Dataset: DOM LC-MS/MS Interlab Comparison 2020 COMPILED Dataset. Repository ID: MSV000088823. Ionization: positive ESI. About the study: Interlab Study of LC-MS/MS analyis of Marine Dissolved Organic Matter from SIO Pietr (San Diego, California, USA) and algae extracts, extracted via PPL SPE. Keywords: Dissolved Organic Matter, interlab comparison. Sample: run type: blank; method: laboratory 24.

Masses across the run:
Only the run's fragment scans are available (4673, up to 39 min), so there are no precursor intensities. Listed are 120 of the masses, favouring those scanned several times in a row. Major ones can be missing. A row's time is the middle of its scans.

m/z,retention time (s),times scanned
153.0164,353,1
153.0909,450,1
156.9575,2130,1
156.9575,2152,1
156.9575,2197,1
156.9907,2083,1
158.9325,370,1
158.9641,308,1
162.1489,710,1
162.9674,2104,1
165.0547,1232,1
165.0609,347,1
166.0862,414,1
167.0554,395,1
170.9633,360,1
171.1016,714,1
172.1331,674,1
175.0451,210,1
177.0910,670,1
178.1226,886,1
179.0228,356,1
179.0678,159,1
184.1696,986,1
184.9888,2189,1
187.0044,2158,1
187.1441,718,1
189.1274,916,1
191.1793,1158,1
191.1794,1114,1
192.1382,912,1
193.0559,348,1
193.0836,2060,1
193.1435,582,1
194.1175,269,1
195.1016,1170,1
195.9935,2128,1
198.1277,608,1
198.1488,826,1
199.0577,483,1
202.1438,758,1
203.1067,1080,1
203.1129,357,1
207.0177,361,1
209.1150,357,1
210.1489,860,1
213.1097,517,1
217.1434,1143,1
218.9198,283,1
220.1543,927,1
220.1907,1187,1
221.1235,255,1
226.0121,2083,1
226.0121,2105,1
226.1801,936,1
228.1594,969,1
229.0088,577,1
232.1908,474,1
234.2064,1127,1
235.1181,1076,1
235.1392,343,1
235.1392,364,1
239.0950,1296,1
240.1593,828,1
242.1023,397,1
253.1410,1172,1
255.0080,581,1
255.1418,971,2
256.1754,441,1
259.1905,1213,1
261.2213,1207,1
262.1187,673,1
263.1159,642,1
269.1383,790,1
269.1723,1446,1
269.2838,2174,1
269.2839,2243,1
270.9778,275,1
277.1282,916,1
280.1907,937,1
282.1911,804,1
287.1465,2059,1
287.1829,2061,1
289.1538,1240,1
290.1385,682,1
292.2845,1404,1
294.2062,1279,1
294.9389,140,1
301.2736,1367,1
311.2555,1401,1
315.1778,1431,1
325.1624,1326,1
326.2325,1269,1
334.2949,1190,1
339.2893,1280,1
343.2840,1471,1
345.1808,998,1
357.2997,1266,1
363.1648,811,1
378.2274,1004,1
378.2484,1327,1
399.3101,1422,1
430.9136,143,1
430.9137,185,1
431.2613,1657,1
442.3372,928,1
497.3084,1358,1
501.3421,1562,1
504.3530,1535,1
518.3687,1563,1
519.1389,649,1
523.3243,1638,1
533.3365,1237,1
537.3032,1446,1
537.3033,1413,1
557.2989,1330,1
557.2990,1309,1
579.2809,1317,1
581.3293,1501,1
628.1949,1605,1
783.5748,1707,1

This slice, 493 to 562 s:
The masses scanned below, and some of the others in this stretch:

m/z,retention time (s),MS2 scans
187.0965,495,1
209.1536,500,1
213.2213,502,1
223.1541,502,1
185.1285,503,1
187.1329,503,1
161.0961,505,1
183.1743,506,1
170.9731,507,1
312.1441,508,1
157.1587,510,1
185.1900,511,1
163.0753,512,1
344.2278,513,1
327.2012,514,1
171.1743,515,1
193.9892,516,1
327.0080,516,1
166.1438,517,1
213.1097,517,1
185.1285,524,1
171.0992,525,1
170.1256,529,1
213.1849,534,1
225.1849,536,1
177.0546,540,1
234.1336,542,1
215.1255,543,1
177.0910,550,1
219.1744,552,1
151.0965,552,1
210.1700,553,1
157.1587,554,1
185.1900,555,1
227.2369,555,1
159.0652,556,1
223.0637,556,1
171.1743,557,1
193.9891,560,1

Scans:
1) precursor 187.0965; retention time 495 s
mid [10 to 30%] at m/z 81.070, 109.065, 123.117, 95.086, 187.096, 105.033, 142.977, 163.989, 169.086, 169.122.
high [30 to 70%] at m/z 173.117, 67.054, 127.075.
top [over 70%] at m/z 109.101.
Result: Likely formula C9H14O4 ([M+H]+, ion C9H15O4+). Confidence 0.96.
Peak assignments: 187.096 = C9H15O4+ precursor; 169.086 = C9H13O3+ loss of H2O; 127.075 = C7H11O2+ loss of C2H4O2; 109.101 = C8H13+ loss of CH2O4; 109.065 = C7H9O+ loss of C2H6O3; 105.033 = C7H5O+; 95.086 = C7H11+ loss of C2H4O4; 81.070 = C6H9+; 67.054 = C5H7+

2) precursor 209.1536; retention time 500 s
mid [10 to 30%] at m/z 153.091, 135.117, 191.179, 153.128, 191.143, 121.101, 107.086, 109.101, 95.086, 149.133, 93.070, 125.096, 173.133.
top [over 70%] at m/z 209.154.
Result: The ion is C13H21O2+. Confidence 1.00.
Peak assignments: 209.154 = C13H21O2+ precursor; 191.143 = C13H19O+ loss of H2O; 173.133 = C13H17+ loss of 2 H2O; 153.128 = C10H17O+ loss of C3H4O; 153.091 = C9H13O2+ loss of C4H8; 149.133 = C11H17+ loss of C2H4O2; 135.117 = C10H15+ loss of C3H6O2; 125.096 = C8H13O+ loss of C5H8O; 121.101 = C9H13+ loss of C4H8O2; 109.101 = C8H13+; 107.086 = C8H11+; 95.086 = C7H11+; 93.070 = C7H9+

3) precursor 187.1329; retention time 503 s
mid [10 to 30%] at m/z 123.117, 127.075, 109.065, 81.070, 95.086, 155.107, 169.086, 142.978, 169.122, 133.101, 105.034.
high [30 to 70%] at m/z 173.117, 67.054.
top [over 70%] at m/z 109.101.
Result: The ion is C10H19O3+. Confidence 1.00.
Peak assignments: 173.117 = C9H17O3+ loss of CH2; 169.122 = C10H17O2+ loss of H2O; 155.107 = C9H15O2+ loss of CH4O; 133.101 = C10H13+ loss of 3 H2O; 127.075 = C7H11O2+ loss of C3H8O; 123.117 = C9H15+ loss of CH2O2 + H2O; 109.101 = C8H13+ loss of C2H6O3; 109.065 = C7H9O+; 95.086 = C7H11+ loss of C3H8O3; 81.070 = C6H9+; 67.054 = C5H7+

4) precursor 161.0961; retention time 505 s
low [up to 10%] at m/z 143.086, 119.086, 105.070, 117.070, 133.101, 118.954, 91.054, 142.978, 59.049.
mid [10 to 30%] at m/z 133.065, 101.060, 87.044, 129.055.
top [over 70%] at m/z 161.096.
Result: The ion is C11H13O+. Confidence 0.94.
Peak assignments: 161.096 = C11H13O+ precursor; 143.086 = C11H11+ loss of H2O; 133.101 = C10H13+ loss of CO; 133.065 = C9H9O+ loss of C2H4; 119.086 = C9H11+ loss of C2H2O; 117.070 = C9H9+ loss of C2H4O; 105.070 = C8H9+ loss of C3H4O; 91.054 = C7H7+ loss of C4H6O; 59.049 = C3H7O+

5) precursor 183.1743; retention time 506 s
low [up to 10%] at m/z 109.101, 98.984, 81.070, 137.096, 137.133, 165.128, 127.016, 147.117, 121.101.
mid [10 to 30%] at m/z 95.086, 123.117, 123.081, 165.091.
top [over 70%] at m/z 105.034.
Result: Likely formula C12H22O ([M+H]+, ion C12H23O+). Some main peaks are unassigned, so the spectrum may be mixed.

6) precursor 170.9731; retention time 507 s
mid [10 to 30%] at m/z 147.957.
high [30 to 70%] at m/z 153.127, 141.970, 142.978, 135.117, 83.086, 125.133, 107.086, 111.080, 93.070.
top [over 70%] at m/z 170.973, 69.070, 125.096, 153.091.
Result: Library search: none. No formula scored well. Neutral losses: CO to 142.978.

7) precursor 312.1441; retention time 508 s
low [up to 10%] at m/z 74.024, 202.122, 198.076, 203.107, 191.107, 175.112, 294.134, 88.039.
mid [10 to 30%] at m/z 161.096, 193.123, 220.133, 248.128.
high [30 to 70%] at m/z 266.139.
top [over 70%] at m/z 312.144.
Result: 3-Pyrrolidineacetic acid, 2-carboxy-4-[(1Z,3E,5R)-5-carboxy-1-methyl-1,3-hexadien-1-yl]-, (2S,3S,4S)-, C15H21NO6, [M+H]+, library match (level 2). SMILES CC(=CC=CC(C)C(=O)O)C1CNC(C(=O)O)C1CC(=O)O. Class: Carboxylic acids and derivatives.
Peak assignments: 312.144 = C15H22NO6+ precursor; 294.134 = C15H20NO5+ loss of H2O; 266.139 = C14H20NO4+ loss of CH2O2; 248.128 = C14H18NO3+ loss of CH2O2 + H2O; 220.133 = C13H18NO2+ loss of C2H4O4; 203.107 = C13H15O2+; 202.122 = C13H16NO+; 198.076 = C9H12NO4+; 193.123 = C12H17O2+; 191.107 = C12H15O2+; 175.112 = C12H15O+; 161.096 = C11H13O+; 88.039 = C3H6NO2+; 74.024 = C2H4NO2+

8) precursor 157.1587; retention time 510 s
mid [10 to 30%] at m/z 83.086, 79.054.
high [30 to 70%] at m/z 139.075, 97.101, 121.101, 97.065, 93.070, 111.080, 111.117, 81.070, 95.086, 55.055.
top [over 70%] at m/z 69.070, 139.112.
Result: Likely formula C10H20O ([M+H]+, ion C10H21O+).

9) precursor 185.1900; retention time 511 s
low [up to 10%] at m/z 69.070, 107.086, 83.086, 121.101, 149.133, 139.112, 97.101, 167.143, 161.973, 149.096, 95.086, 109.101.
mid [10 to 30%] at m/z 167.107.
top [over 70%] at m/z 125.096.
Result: Likely formula C12H24O ([M+H]+, ion C12H25O+). Some main peaks are unassigned, so the spectrum may be mixed.

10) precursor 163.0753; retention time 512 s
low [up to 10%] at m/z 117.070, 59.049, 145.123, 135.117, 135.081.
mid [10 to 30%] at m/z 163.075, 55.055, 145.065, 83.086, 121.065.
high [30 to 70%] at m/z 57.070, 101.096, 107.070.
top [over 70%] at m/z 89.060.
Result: The ion is C10H11O2+.

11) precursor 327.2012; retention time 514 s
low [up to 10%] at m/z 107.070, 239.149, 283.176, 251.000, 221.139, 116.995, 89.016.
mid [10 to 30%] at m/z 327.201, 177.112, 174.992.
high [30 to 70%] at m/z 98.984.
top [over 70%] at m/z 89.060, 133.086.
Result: [M+H]+ of C14H30O8: heptaethylene glycol, OCCOCCOCCOCCOCCOCCOCCO. Confidence 0.96. Likely class: Organooxygen compounds.
Peak assignments: 327.201 = C14H31O8+ precursor; 239.149 = C10H23O6+ (*OCCOCCOCCOCCOCCO); 177.112 = C8H17O4+ (*CCOCCOCCOCCO); 133.086 = C6H13O3+ (*CCOCCOCCO); 107.070 = C4H11O3+ (*OCCOCCO); 89.060 = C4H9O2+ (*CCOCCO)
Structure candidates for C14H30O8 [M+H]+, most likely first: heptaethylene glycol, OCCOCCOCCOCCOCCOCCOCCO 96%; other 4%

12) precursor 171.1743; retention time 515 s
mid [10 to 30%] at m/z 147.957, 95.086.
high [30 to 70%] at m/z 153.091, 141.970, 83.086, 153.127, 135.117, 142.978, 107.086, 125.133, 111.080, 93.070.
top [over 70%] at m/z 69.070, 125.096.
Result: Likely formula C11H22O ([M+H]+, ion C11H23O+).

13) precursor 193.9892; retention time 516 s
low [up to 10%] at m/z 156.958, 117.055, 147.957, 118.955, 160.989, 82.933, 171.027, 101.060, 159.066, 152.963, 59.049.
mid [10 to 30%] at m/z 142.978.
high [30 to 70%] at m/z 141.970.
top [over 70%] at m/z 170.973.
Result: Likely inorganic or metal-containing ion. Confidence 0.80.

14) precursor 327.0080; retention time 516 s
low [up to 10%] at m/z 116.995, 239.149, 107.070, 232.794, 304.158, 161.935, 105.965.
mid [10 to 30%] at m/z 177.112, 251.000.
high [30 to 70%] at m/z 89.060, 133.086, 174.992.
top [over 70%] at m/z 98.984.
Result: The ion is C9H19Cl3O4P+. Confidence 0.98. Likely class: Organic phosphoric acids and derivatives.
Structure candidates for C9H18Cl3O4P [M+H]+, most likely first: Tris(1-chloro-2-propyl)phosphate, CC(CCl)OP(=O)(OC(C)CCl)OC(C)CCl 28%; bis(1-chloropropan-2-yl) 2-chloropropyl phosphate, CC(Cl)COP(=O)(OC(C)CCl)OC(C)CCl 5%; Tris(2-chloropropyl) phosphate, CC(Cl)COP(=O)(OCC(C)Cl)OCC(C)Cl 4%; other 63%

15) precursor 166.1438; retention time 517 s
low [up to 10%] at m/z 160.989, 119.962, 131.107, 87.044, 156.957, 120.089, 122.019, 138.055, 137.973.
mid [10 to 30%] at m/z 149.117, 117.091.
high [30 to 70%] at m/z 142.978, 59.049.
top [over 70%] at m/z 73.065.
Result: Likely formula C7H16O3 ([M+NH4]+, ion C7H20NO3+). Confidence 0.98. Likely class: Organooxygen compounds.
Peak assignments: 149.117 = C7H17O3+ loss of NH3; 131.107 = C7H15O2+ loss of H2O + NH3; 117.091 = C6H13O2+; 87.044 = C4H7O2+; 73.065 = C4H9O+; 59.049 = C3H7O+

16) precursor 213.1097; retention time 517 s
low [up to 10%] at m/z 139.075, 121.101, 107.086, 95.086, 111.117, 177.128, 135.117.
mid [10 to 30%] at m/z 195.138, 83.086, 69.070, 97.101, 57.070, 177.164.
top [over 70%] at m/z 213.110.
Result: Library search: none. No formula scored well. By mass alone: 139.075 C8H11O2+, 111.117 C8H15+, 97.101 C7H13+, 83.086 C6H11+, 69.070 C5H9+, 57.070 C4H9+.

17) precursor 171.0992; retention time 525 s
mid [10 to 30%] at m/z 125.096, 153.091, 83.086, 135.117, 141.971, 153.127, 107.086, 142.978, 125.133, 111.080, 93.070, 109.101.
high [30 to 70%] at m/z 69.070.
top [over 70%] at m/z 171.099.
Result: Ion formula probably C7H16NaO3+. Another ion of the same compound would help confirm this.

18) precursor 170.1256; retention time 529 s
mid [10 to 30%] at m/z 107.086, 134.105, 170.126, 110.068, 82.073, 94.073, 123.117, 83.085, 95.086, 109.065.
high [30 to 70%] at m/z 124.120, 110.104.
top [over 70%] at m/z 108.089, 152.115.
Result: The ion is C10H17O2+. The selected precursor is its M+1 isotope peak.

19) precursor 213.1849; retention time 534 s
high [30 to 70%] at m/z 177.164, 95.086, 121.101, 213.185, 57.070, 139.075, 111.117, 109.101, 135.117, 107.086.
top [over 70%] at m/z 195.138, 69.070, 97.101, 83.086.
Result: Likely formula C13H24O2 ([M+H]+, ion C13H25O2+). Confidence 0.83.
Peak assignments: 213.185 = C13H25O2+ precursor; 177.164 = C13H21+ loss of 2 H2O; 135.117 = C10H15+; 111.117 = C8H15+; 109.101 = C8H13+; 107.086 = C8H11+; 97.101 = C7H13+; 95.086 = C7H11+; 83.086 = C6H11+; 69.070 = C5H9+; 57.070 = C4H9+

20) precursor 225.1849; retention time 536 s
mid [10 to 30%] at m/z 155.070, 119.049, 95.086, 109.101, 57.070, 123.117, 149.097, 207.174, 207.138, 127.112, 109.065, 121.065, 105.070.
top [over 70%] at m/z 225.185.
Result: The ion is C14H25O2+. Confidence 0.96.
Peak assignments: 225.185 = C14H25O2+ precursor; 207.174 = C14H23O+ loss of H2O; 127.112 = C8H15O+ loss of C6H10O; 123.117 = C9H15+; 121.065 = C8H9O+; 109.101 = C8H13+; 109.065 = C7H9O+; 105.070 = C8H9+; 95.086 = C7H11+; 57.070 = C4H9+

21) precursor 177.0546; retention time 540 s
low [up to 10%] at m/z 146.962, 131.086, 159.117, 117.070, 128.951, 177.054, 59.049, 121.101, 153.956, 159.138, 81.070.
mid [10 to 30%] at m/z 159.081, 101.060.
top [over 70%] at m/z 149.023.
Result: Tentatively Monoethyl phthalate, CCOC(=O)c1ccccc1C(=O)O or a related isomer (C10H10O4, [M+H-H2O]+). Confidence 0.61.
Peak assignments: 177.054 = C10H9O3+ precursor; 149.023 = C8H5O3+ loss of C2H4
Structure candidates for C10H10O4 [M+H-H2O]+, most likely first: Monoethyl phthalate, CCOC(=O)c1ccccc1C(=O)O 27%; other 73%

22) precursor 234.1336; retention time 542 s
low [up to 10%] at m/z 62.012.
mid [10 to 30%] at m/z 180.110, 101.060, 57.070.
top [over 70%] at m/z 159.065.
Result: Likely formula C10H16O5 ([M+NH4]+, ion C10H20NO5+). Confidence 0.89.
Peak assignments: 159.065 = C7H11O4+ loss of C3H9NO; 101.060 = C5H9O2+; 57.070 = C4H9+

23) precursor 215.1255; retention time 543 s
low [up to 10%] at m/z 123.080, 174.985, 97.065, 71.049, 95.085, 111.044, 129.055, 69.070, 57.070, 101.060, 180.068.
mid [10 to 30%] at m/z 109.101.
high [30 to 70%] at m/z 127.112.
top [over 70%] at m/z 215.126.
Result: Likely formula C9H20O4 ([M+Na]+, ion C9H20NaO4+). Confidence 0.89. Likely class: Organooxygen compounds. Another ion of the same compound would help confirm this.
Peak assignments: 215.126 = C9H20NaO4+ precursor; 127.112 = C8H15O+; 123.080 = C8H11O+; 109.101 = C8H13+; 101.060 = C5H9O2+; 97.065 = C6H9O+; 95.085 = C7H11+; 71.049 = C4H7O+; 69.070 = C5H9+; 57.070 = C4H9+

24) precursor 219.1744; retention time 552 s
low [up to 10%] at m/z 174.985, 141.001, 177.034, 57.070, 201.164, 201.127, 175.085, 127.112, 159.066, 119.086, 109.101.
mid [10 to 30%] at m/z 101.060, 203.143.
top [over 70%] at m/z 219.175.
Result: Ion formula probably C15H23O+.

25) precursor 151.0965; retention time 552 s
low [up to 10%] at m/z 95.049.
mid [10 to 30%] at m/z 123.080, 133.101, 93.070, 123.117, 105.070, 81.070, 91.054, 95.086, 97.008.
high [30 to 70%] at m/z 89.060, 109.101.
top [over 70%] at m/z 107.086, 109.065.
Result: Likely formula C6H14O4 ([M+H]+, ion C6H15O4+). Some main peaks are unassigned, so the spectrum may be mixed.

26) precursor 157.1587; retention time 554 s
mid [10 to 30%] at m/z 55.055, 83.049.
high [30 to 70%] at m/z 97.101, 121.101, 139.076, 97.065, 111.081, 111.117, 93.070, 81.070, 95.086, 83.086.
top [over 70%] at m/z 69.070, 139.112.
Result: Likely formula C10H20O ([M+H]+, ion C10H21O+).

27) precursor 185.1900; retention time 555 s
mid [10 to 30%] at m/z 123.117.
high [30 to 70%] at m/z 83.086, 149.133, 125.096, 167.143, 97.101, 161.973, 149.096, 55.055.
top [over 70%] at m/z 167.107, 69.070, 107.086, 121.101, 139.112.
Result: Likely formula C12H24O ([M+H]+, ion C12H25O+). Some main peaks are unassigned, so the spectrum may be mixed.

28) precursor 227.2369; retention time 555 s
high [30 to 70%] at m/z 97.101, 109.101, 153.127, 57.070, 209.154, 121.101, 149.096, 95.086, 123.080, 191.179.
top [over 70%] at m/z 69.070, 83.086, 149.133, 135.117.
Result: Likely formula C15H30O ([M+H]+, ion C15H31O+).

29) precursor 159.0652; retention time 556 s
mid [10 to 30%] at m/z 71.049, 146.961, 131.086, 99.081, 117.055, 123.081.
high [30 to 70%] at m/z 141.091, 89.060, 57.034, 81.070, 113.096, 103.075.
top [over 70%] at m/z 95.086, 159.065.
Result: Likely formula C7H10O4 ([M+H]+, ion C7H11O4+). Confidence 0.84.
Peak assignments: 159.065 = C7H11O4+ precursor; 117.055 = C5H9O3+ loss of C2H2O; 103.075 = C5H11O2+ loss of C2O2; 89.060 = C4H9O2+ loss of C3H2O2; 81.070 = C6H9+ loss of CH2O4; 71.049 = C4H7O+ loss of C3H4O3; 57.034 = C3H5O+

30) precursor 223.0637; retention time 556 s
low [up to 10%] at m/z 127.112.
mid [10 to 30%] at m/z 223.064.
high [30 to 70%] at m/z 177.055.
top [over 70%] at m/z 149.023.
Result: Reads as calcium adduct ion (CaC10H15O3+). Confidence 0.57.

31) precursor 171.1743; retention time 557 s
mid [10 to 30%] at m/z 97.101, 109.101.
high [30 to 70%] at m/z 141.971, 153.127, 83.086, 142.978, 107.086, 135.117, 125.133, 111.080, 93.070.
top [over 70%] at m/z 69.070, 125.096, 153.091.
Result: Likely formula C11H22O ([M+H]+, ion C11H23O+). Some main peaks are unassigned, so the spectrum may be mixed.

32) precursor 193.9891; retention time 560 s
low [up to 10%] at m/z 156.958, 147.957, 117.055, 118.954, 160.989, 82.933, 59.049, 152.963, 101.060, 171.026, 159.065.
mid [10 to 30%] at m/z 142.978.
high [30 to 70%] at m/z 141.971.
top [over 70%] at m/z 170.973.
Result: Likely inorganic or metal-containing ion. Confidence 0.80.

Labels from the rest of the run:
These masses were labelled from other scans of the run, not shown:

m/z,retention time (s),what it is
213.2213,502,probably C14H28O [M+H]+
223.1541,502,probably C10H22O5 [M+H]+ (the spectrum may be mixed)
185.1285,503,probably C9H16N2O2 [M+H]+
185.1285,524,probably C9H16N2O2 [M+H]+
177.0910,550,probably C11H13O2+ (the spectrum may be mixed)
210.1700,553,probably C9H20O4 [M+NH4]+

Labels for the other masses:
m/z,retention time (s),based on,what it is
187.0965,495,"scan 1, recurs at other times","probably C9H14O4 [M+H]+ (perhaps background, or a peak's tail)"
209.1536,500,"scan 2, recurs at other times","C13H21O2+ (perhaps background, or a peak's tail)"
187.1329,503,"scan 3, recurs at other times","C10H19O3+ (perhaps background, or a peak's tail)"
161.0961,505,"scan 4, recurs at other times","C11H13O+ (perhaps background, or a peak's tail)"
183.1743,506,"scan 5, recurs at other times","probably C12H22O [M+H]+ (the spectrum may be mixed) (perhaps background, or a peak's tail)"
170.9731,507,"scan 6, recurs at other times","unknown (perhaps background, or a peak's tail)"
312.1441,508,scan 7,"putatively 3-Pyrrolidineacetic acid, 2-carboxy-4-[(1Z,3E,5R)-5-carboxy-1-methyl-1,3-hexadien-1-yl]-, (2S,3S,4S)-, C15H21NO6 [M+H]+"
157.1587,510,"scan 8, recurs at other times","probably C10H20O [M+H]+ (perhaps background, or a peak's tail)"
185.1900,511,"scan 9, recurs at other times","probably C12H24O [M+H]+ (the spectrum may be mixed) (perhaps background, or a peak's tail)"
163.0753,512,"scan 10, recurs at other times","probably C10H11O2+ (perhaps background, or a peak's tail)"
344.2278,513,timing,"probably [M+NH4]+ of the molecule that gives 327.2012 (heptaethylene glycol), usually a lab contaminant"
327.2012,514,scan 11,"heptaethylene glycol, C14H30O8 [M+H]+, usually a lab contaminant"
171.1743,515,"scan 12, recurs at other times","probably C11H22O [M+H]+ (perhaps background, or a peak's tail)"
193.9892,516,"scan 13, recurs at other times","probably an inorganic or metal-containing ion (perhaps background, or a peak's tail)"
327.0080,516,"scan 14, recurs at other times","C9H19Cl3O4P+ (perhaps background, or a peak's tail)"
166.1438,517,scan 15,probably C7H16O3 [M+NH4]+
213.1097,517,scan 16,unknown
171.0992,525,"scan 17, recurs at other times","tentatively C7H16NaO3+ (perhaps background, or a peak's tail)"
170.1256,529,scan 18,perhaps an isotope peak of C10H17O2+
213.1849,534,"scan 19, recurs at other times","probably C13H24O2 [M+H]+ (perhaps background, or a peak's tail)"
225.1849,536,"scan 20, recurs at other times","C14H25O2+ (perhaps background, or a peak's tail)"
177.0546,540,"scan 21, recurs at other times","tentatively Monoethyl phthalate or an isomer, C10H10O4 [M+H-H2O]+, usually a lab contaminant (perhaps background, or a peak's tail)"
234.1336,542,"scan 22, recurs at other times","probably C10H16O5 [M+NH4]+ (perhaps background, or a peak's tail)"
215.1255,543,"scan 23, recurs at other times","probably C9H20O4 [M+Na]+ (perhaps background, or a peak's tail)"
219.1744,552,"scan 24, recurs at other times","tentatively C15H23O+ (perhaps background, or a peak's tail)"
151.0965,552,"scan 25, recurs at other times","probably C6H14O4 [M+H]+ (the spectrum may be mixed) (perhaps background, or a peak's tail)"
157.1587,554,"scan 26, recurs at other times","probably C10H20O [M+H]+ (perhaps background, or a peak's tail)"
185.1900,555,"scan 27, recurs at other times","probably C12H24O [M+H]+ (the spectrum may be mixed) (perhaps background, or a peak's tail)"
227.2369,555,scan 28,probably C15H30O [M+H]+
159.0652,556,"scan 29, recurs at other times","probably C7H10O4 [M+H]+ (perhaps background, or a peak's tail)"
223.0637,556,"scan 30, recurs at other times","probably a calcium adduct ion (perhaps background, or a peak's tail)"
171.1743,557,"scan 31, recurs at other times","probably C11H22O [M+H]+ (the spectrum may be mixed) (perhaps background, or a peak's tail)"
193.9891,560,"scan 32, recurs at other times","probably an inorganic or metal-containing ion (perhaps background, or a peak's tail)"

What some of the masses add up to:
- At 514 s, 2 masses probably come from one molecule, heptaethylene glycol (C14H30O8), usually a lab contaminant: 327.2012 [M+H]+ and 344.2278 [M+NH4]+.